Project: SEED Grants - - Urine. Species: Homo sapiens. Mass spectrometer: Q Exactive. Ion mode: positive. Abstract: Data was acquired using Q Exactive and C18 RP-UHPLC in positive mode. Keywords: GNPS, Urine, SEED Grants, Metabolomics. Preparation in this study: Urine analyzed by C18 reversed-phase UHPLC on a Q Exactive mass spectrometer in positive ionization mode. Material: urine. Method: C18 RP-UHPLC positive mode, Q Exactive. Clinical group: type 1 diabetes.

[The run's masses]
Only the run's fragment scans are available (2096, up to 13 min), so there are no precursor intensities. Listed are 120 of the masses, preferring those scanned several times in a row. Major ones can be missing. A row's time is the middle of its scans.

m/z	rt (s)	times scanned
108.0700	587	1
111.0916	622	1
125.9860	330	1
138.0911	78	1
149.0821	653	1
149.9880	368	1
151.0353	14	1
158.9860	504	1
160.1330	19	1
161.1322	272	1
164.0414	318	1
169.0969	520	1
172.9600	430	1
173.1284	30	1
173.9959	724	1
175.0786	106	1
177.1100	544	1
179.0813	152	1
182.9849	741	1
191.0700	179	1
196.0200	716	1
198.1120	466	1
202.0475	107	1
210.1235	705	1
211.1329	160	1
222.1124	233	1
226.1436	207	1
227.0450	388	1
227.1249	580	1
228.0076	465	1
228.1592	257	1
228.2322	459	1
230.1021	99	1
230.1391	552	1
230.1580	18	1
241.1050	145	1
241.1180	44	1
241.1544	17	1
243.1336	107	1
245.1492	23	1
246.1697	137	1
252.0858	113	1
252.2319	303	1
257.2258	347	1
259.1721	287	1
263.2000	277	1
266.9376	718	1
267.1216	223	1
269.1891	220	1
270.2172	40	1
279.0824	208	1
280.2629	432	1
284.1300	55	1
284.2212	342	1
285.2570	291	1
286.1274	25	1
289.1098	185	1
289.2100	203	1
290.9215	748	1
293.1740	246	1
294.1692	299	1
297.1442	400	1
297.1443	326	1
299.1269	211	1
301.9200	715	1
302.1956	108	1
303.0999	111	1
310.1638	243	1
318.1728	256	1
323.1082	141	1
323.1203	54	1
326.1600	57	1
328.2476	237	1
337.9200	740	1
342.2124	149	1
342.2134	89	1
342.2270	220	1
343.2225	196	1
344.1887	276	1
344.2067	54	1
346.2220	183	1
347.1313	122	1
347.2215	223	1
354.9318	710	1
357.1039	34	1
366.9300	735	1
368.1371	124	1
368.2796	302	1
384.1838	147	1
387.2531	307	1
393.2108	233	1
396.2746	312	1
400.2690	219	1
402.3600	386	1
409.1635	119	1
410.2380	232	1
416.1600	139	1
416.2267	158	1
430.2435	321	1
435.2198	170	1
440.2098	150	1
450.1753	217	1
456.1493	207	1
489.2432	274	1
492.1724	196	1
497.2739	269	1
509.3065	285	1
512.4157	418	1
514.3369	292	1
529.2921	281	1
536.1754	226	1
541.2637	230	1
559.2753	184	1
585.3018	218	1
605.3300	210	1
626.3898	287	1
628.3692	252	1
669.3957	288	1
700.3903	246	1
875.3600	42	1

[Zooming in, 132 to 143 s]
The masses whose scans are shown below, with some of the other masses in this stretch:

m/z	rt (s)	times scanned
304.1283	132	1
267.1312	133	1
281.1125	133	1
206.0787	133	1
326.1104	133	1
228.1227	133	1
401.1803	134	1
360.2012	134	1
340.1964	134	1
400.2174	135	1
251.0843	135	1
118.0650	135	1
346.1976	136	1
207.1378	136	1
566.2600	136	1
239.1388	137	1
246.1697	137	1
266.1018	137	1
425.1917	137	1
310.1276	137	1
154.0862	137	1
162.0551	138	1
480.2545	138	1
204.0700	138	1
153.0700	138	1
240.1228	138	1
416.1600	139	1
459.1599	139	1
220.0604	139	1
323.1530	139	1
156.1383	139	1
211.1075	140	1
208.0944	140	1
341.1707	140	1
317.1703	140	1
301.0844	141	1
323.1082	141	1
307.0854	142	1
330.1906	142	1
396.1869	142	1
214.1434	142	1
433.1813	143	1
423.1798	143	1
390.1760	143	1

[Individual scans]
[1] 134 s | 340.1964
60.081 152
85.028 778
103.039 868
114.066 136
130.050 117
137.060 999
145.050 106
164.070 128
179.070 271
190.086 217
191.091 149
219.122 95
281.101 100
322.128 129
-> By mass alone: 130.050 C5H8NO3+, 114.066 C4H8N3O+, 103.039 C4H7O3+, 85.028 C4H5O2+, 60.081 C3H10N+. Ranked ion formulas (unconfirmed): C14H30NO8+ 0.33. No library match.

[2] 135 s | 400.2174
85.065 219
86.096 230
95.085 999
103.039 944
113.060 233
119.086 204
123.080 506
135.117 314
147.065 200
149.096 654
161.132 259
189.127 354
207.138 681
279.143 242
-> Best ion formula, uncertain: C16H34NO10+. A better scan would help confirm this. Estimated probability 0.88.
Assigned peaks: 85.065: C5H9O+; 95.085: C7H11+; 103.039: C4H7O3+; 113.060: C6H9O2+; 119.086: C9H11+; 123.080: C8H11O+; 135.117: C10H15+; 147.065: C6H11O4+; 149.096: C10H13O+; 161.132: C12H17+; 189.127: C13H17O+; 207.138: C13H19O2+; 279.143: C12H23O7+

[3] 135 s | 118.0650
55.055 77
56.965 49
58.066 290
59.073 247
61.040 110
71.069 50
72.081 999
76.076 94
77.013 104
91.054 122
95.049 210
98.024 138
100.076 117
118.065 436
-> Best ion formula, uncertain: C8H8N+.

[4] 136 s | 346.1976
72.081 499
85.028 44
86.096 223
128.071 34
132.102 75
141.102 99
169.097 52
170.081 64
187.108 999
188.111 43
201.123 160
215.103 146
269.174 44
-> Tentatively Asp-Val-Leu, CC(C)CC(NC(=O)C(NC(=O)C(N)CC(=O)O)C(C)C)C(=O)O or a related isomer (C15H27N3O6, [M+H]+). Estimated probability 0.51.
Assigned peaks: 72.081: C4H10N+; 85.028: C4H5O2+; 86.096: C5H12N+; 132.102: C6H14NO2+; 141.102: C7H13N2O+; 169.097: C8H13N2O2+; 170.081: C8H12NO3+; 187.108: C8H15N2O3+; 201.123: C9H17N2O3+; 215.103: C9H15N2O4+

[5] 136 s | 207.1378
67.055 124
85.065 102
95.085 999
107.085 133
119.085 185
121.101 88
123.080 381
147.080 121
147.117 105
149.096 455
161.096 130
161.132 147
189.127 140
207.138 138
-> Composition C13H19O2+; not identified further. Estimated probability 1.00.
Assigned peaks: 67.055: C5H7+; 85.065: C5H9O+; 95.085: C7H11+; 107.085: C8H11+; 119.085: C9H11+; 121.101: C9H13+; 123.080: C8H11O+; 147.080: C10H11O+; 147.117: C11H15+; 149.096: C10H13O+; 161.096: C11H13O+; 161.132: C12H17+; 189.127: C13H17O+; 207.138: C13H19O2+ (precursor)

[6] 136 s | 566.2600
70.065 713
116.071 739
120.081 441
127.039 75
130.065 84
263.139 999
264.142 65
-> Best ion formula, uncertain: C29H36N5O7+. Estimated probability 0.77.
Assigned peaks: 70.065: C4H8N+; 116.071: C5H10NO2+; 120.081: C8H10N+; 127.039: C6H7O3+; 130.065: C9H8N+; 263.139: C14H19N2O3+

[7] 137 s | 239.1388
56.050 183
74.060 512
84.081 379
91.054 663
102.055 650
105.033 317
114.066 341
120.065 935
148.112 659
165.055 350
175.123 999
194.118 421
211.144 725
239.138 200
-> Best ion formula, uncertain: C12H19N2O3+. Estimated probability 0.63.
Assigned peaks: 56.050: C3H6N+; 74.060: C3H8NO+; 84.081: C5H10N+; 91.054: C7H7+; 102.055: C4H8NO2+; 105.033: C7H5O+; 120.065: C4H10NO3+; 148.112: C10H14N+; 165.055: C9H9O3+; 175.123: C11H15N2+; 194.118: C11H16NO2+; 211.144: C11H19N2O2+; 239.138: C12H19N2O3+ (precursor)

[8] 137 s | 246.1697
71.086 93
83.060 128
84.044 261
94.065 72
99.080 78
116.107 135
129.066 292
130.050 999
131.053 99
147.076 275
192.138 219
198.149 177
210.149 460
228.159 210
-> Composition C12H24NO4+; not identified further. Estimated probability 0.99.
Assigned peaks: 71.086: C5H11+; 84.044: C4H6NO+; 94.065: C6H8N+; 99.080: C6H11O+; 116.107: C6H14NO+; 130.050: C5H8NO3+; 192.138: C12H18NO+; 198.149: C11H20NO2+; 210.149: C12H20NO2+; 228.159: C12H22NO3+

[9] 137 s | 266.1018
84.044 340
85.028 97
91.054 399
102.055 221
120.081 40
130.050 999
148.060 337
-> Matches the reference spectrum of N-Phenylacetylglutamic acid. Formula C13H15NO5, ion [M+H]+, structure C(=O)(O)CCC(NC(=O)Cc1ccccc1)C(=O)O.
Assigned peaks: 84.044: C4H6NO+; 85.028: C4H5O2+; 91.054: C7H7+ benzyl/tropylium; 102.055: C4H8NO2+; 130.050: C5H8NO3+; 148.060: C5H10NO4+ (piece *NC(CCC(=O)O)C(=O)O)

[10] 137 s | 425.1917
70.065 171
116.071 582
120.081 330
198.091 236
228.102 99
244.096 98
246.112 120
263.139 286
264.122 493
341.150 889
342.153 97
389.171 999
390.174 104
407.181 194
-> C20H29N2O8+; most likely C20H28N2O8 as [M+H]+. No structure assigned. Estimated probability 0.95.
Chance of each structure for C20H28N2O8 [M+H]+: 0.13 O=C(CNC(Cc1ccccc1)C(=O)N1CCCC1C(=O)O)C(O)C(O)C(O)CO (in silico); 0.04 O=C(O)C1CCCN1C(=O)C(Cc1ccccc1)NCC1(O)OC(CO)C(O)C1O (in silico); 0.83 something else
Assigned peaks: 70.065: C4H8N+; 116.071: C5H10NO2+; 120.081: C8H10N+; 198.091: C13H12NO+; 228.102: C14H14NO2+; 244.096: C14H14NO3+; 246.112: C14H16NO3+; 263.139: C14H19N2O3+; 264.122: C14H18NO4+; 341.150: C19H21N2O4+; 389.171: C20H25N2O6+; 407.181: C20H27N2O7+

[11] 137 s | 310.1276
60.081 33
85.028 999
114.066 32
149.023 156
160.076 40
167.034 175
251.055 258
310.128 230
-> Composition C15H20NO6+; not identified further. Estimated probability 0.94.
Assigned peaks: 85.028: C4H5O2+; 149.023: C8H5O3+; 160.076: C10H10NO+; 167.034: C8H7O4+; 251.055: C12H11O6+; 310.128: C15H20NO6+ (precursor)

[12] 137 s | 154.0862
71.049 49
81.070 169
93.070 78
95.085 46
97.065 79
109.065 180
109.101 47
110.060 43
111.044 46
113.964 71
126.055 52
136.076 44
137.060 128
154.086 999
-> Composition C8H12NO2+; not identified further. Estimated probability 0.96.
Assigned peaks: 71.049: C4H7O+; 81.070: C6H9+; 93.070: C7H9+; 95.085: C7H11+; 97.065: C6H9O+; 109.065: C7H9O+; 110.060: C6H8NO+; 111.044: C6H7O2+; 126.055: C6H8NO2+; 136.076: C8H10NO+; 137.060: C8H9O2+; 154.086: C8H12NO2+ (precursor)

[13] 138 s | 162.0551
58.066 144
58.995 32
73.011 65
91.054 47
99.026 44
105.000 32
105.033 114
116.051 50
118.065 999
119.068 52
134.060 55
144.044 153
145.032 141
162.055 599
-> C9H8NO2+; most likely C9H7NO2 as [M+H]+. No structure assigned. Estimated probability 1.00.
Assigned peaks: 91.054: C7H7+; 105.033: C7H5O+; 118.065: C8H8N+; 134.060: C8H8NO+; 144.044: C9H6NO+; 162.055: C9H8NO2+ (precursor)

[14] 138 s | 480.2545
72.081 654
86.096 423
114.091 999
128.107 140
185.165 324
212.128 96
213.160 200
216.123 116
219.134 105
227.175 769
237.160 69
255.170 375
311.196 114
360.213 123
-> C20H38N3O10+; most likely C20H37N3O10 as [M+H]+. No structure assigned. Estimated probability 0.93.
Assigned peaks: 72.081: C4H10N+; 86.096: C5H12N+; 114.091: C6H12NO+; 128.107: C7H14NO+; 185.165: C10H21N2O+; 212.128: C11H18NO3+; 213.160: C11H21N2O2+; 216.123: C10H18NO4+; 219.134: C9H19N2O4+; 227.175: C12H23N2O2+; 237.160: C13H21N2O2+; 255.170: C13H23N2O3+; 311.196: C16H27N2O4+; 360.213: C16H30N3O6+

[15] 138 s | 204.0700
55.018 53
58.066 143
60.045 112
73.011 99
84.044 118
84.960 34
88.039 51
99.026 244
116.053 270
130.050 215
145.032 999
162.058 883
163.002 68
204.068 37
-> C8H14NO3S+; most likely C8H13NO3S as [M+H]+. No structure assigned. Estimated probability 0.97.
Chance of each structure for C8H13NO3S [M+H]+: 0.22 3-acetyl-2-ethyl-1,3-thiazolidine-4-carboxylic acid, CCC1SCC(C(=O)O)N1C(C)=O; 0.12 N-acetyl-S-allylcysteine, C=CCSCC(NC(C)=O)C(=O)O; 0.66 something else
Assigned peaks: 55.018: C3H3O+; 58.066: C3H8N+; 60.045: C2H6NO+; 73.011: C3H5S+; 84.044: C4H6NO+; 88.039: C3H6NO2+; 99.026: C5H7S+; 116.053: C5H10NS+; 130.050: C5H8NO3+; 145.032: C6H9O2S+; 162.058: C6H12NO2S+; 204.068: C8H14NO3S+ (precursor)

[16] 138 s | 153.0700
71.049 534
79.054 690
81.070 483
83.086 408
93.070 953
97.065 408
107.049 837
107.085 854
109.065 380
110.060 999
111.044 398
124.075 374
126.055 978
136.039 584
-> No formula scored well. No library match.

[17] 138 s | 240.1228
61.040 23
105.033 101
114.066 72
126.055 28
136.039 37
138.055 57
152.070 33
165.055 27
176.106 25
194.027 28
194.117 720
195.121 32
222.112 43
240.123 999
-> C12H18NO4+; most likely C12H17NO4 as [M+H]+. No structure assigned. Estimated probability 0.98.
Chance of each structure for C12H17NO4 [M+H]+: 0.13 CC(C)CC(Nc1ccc(O)c(O)c1)C(=O)O (in silico); 0.03 2-(3,4-dihydroxyanilino)-2,3-dimethylbutanoic acid, CC(C)C(C)(Nc1ccc(O)c(O)c1)C(=O)O; 0.84 something else
Assigned peaks: 105.033: C7H5O+; 136.039: C7H6NO2+; 138.055: C7H8NO2+; 152.070: C8H10NO2+; 194.117: C11H16NO2+; 222.112: C12H16NO3+; 240.123: C12H18NO4+ (precursor)

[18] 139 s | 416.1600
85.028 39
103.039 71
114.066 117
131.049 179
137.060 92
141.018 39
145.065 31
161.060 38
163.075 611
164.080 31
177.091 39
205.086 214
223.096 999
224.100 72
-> Ranked ion formulas (unconfirmed): C24H22N3O4+ 0.59. The first would be C24H21N3O4 as [M+H]+. If C24H22N3O4+: peaks explained: 223.096 C12H15O4+, 205.086 C12H13O3+, 163.075 C10H11O2+, 137.060 C8H9O2+, 131.049 C9H7O+, 114.066 C4H8N3O+, 103.039 C4H7O3+. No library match.

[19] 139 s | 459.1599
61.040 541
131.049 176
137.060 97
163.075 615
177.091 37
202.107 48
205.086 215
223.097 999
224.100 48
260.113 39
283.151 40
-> Ranked ion formulas (unconfirmed): C19H27N2O11+ 0.76. The first would be C19H26N2O11 as [M+H]+. If C19H27N2O11+: fragments: 223.097 C12H15O4+, 205.086 C12H13O3+, 202.107 C9H16NO4+, 163.075 C10H11O2+, 137.060 C8H9O2+, 131.049 C9H7O+. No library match.

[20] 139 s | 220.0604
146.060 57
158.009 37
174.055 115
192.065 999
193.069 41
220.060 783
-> [M+H]+ of C11H9NO4; best candidate, uncertain: 4-hydroxy-8-methoxyquinoline-2-carboxylic acid, COc1cccc2c(O)cc(C(=O)O)nc12. Estimated probability 0.56.
Chance of each structure for C11H9NO4 [M+H]+: 0.56 4-hydroxy-8-methoxyquinoline-2-carboxylic acid, COc1cccc2c(O)cc(C(=O)O)nc12; 0.44 something else
Assigned peaks: 146.060: C9H8NO+; 174.055: C10H8NO2+; 192.065: C10H10NO3+; 220.060: C11H10NO4+ (precursor)

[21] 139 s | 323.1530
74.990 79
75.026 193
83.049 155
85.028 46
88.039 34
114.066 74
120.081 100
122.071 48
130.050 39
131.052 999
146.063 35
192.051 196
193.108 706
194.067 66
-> By mass alone: 120.081 C8H10N+, 114.066 C4H8N3O+, 83.049 C5H7O+. Ranked ion formulas (unconfirmed): C15H23N4O2S+ 0.19. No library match.

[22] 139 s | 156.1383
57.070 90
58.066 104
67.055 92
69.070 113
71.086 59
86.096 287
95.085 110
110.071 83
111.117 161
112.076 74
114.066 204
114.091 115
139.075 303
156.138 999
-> Composition C9H18NO+; not identified further. Estimated probability 0.95.
Assigned peaks: 57.070: C4H9+; 58.066: C3H8N+; 67.055: C5H7+; 69.070: C5H9+; 71.086: C5H11+; 86.096: C5H12N+; 95.085: C7H11+; 111.117: C8H15+; 112.076: C6H10NO+; 114.091: C6H12NO+; 156.138: C9H18NO+ (precursor)

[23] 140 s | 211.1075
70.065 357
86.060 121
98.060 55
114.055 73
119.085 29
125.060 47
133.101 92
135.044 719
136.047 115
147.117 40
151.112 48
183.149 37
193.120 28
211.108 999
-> C10H15N2O3+; most likely C10H14N2O3 as [M+H]+. No structure assigned. Estimated probability 0.98.
Chance of each structure for C10H14N2O3 [M+H]+: 0.35 Cyclic-Pro-hyp, O=C1C2CC(O)CN2C(=O)C2CCCN12; 0.65 something else
Assigned peaks: 70.065: C4H8N+; 86.060: C4H8NO+; 98.060: C5H8NO+; 114.055: C5H8NO2+; 119.085: C9H11+; 125.060: C7H9O2+; 135.044: C8H7O2+; 211.108: C10H15N2O3+ (precursor)

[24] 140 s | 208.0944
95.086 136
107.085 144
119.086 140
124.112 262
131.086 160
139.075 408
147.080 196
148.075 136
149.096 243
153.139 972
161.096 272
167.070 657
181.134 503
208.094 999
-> Best ion formula, uncertain: C9H15NNaO3+. Another ion of the same compound would help confirm this.

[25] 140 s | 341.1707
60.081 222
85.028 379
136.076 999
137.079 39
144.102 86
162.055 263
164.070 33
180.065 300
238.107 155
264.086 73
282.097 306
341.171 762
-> Best ion formula, uncertain: C16H25N2O6+. Estimated probability 0.66.
Assigned peaks: 60.081: C3H10N+; 85.028: C4H5O2+; 136.076: C8H10NO+; 144.102: C7H14NO2+; 162.055: C9H8NO2+; 180.065: C9H10NO3+; 238.107: C12H16NO4+; 264.086: C13H14NO5+; 282.097: C13H16NO6+; 341.171: C16H25N2O6+ (precursor)

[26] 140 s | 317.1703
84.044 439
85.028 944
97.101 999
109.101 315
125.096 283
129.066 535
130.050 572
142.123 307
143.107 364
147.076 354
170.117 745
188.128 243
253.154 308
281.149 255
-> C14H25N2O6+; most likely C14H24N2O6 as [M+H]+. No structure assigned. Estimated probability 1.00.
Assigned peaks: 84.044: C4H6NO+; 85.028: C4H5O2+; 97.101: C7H13+; 109.101: C8H13+; 125.096: C8H13O+; 129.066: C5H9N2O2+; 130.050: C5H8NO3+; 142.123: C8H16NO+; 143.107: C8H15O2+; 147.076: C5H11N2O3+; 170.117: C9H16NO2+; 188.128: C9H18NO3+; 253.154: C13H21N2O3+; 281.149: C14H21N2O4+

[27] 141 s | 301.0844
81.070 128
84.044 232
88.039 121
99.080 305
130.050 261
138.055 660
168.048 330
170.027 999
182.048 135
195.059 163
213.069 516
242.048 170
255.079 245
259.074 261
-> C12H17N2O5S+; most likely C12H16N2O5S as [M+H]+. No structure assigned. Estimated probability 0.81. Class: Carboxylic acids and derivatives.
Assigned peaks: 81.070: C6H9+; 84.044: C4H6NO+; 88.039: C3H6NO2+; 99.080: C6H11O+; 130.050: C5H8NO3+; 138.055: C7H8NO2+; 168.048: C8H10NOS+; 170.027: C7H8NO2S+; 182.048: C5H12NO4S+; 195.059: C9H11N2OS+; 213.069: C9H13N2O2S+; 242.048: C10H12NO4S+; 255.079: C11H15N2O3S+; 259.074: C10H15N2O4S+

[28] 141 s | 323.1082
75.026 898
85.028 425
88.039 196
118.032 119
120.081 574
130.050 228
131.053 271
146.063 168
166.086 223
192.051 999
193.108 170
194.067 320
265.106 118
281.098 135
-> C12H23N2O4S2+; most likely C12H22N2O4S2 as [M+H]+. No structure assigned. Estimated probability 0.97.
Chance of each structure for C12H22N2O4S2 [M+H]+: 0.13 CSCCNC(=O)CC(C)SCC(NC(C)=O)C(=O)O (in silico); 0.87 something else
Assigned peaks: 75.026: C3H7S+; 85.028: C4H5O2+; 88.039: C3H6NO2+; 118.032: C4H8NOS+; 120.081: C8H10N+; 130.050: C5H8NO3+; 131.053: C6H11OS+; 146.063: C6H12NOS+; 166.086: C9H12NO2+; 192.051: C7H14NOS2+; 193.108: C9H21S2+; 194.067: C7H16NOS2+; 281.098: C10H21N2O3S2+

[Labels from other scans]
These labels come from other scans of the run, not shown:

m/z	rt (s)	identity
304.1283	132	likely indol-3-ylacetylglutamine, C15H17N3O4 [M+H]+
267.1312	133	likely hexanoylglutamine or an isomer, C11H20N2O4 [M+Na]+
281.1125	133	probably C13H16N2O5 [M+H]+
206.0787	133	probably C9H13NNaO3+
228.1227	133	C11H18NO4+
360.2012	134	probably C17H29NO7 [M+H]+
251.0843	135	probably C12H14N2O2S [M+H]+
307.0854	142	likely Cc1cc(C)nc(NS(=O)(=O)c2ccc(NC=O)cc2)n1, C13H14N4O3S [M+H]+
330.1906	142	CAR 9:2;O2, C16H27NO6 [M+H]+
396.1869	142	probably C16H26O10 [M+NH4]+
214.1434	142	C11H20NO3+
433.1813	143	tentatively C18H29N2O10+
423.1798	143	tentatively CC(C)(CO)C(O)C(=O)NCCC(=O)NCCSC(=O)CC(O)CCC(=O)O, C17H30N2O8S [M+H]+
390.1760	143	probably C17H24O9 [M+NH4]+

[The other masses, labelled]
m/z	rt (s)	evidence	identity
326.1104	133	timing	probably [M+Na]+ of the molecule that gives 304.1283 (likely indol-3-ylacetylglutamine)
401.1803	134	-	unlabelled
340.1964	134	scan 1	unlabelled
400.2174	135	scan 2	tentatively C16H34NO10+
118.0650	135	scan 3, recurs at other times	tentatively C8H8N+ (perhaps background, or a peak's tail)
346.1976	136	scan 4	tentatively Asp-Val-Leu or an isomer, C15H27N3O6 [M+H]+
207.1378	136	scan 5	C13H19O2+
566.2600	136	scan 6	tentatively C29H36N5O7+
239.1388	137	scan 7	tentatively C12H19N2O3+
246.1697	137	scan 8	C12H24NO4+
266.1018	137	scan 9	putatively N-Phenylacetylglutamic acid, C13H15NO5 [M+H]+
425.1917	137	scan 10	probably C20H28N2O8 [M+H]+
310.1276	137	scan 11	C15H20NO6+
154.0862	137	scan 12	C8H12NO2+
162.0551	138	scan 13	probably C9H7NO2 [M+H]+
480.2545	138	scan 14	probably C20H37N3O10 [M+H]+
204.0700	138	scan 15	probably C8H13NO3S [M+H]+
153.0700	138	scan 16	unlabelled
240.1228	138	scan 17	probably C12H17NO4 [M+H]+
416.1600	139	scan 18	unlabelled
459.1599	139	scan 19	unlabelled
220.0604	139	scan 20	tentatively 4-hydroxy-8-methoxyquinoline-2-carboxylic acid, C11H9NO4 [M+H]+
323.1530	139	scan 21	unlabelled
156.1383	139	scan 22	C9H18NO+
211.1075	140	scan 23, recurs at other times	probably C10H14N2O3 [M+H]+ (perhaps background, or a peak's tail)
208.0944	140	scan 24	tentatively C9H15NNaO3+
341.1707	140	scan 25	tentatively C16H25N2O6+
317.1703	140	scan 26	probably C14H24N2O6 [M+H]+
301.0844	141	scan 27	probably C12H16N2O5S [M+H]+
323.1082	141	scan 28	probably C12H22N2O4S2 [M+H]+

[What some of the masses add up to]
- At 132 s, 2 masses probably come from one molecule, likely indol-3-ylacetylglutamine (C15H17N3O4): 304.1283 [M+H]+ and 326.1104 [M+Na]+.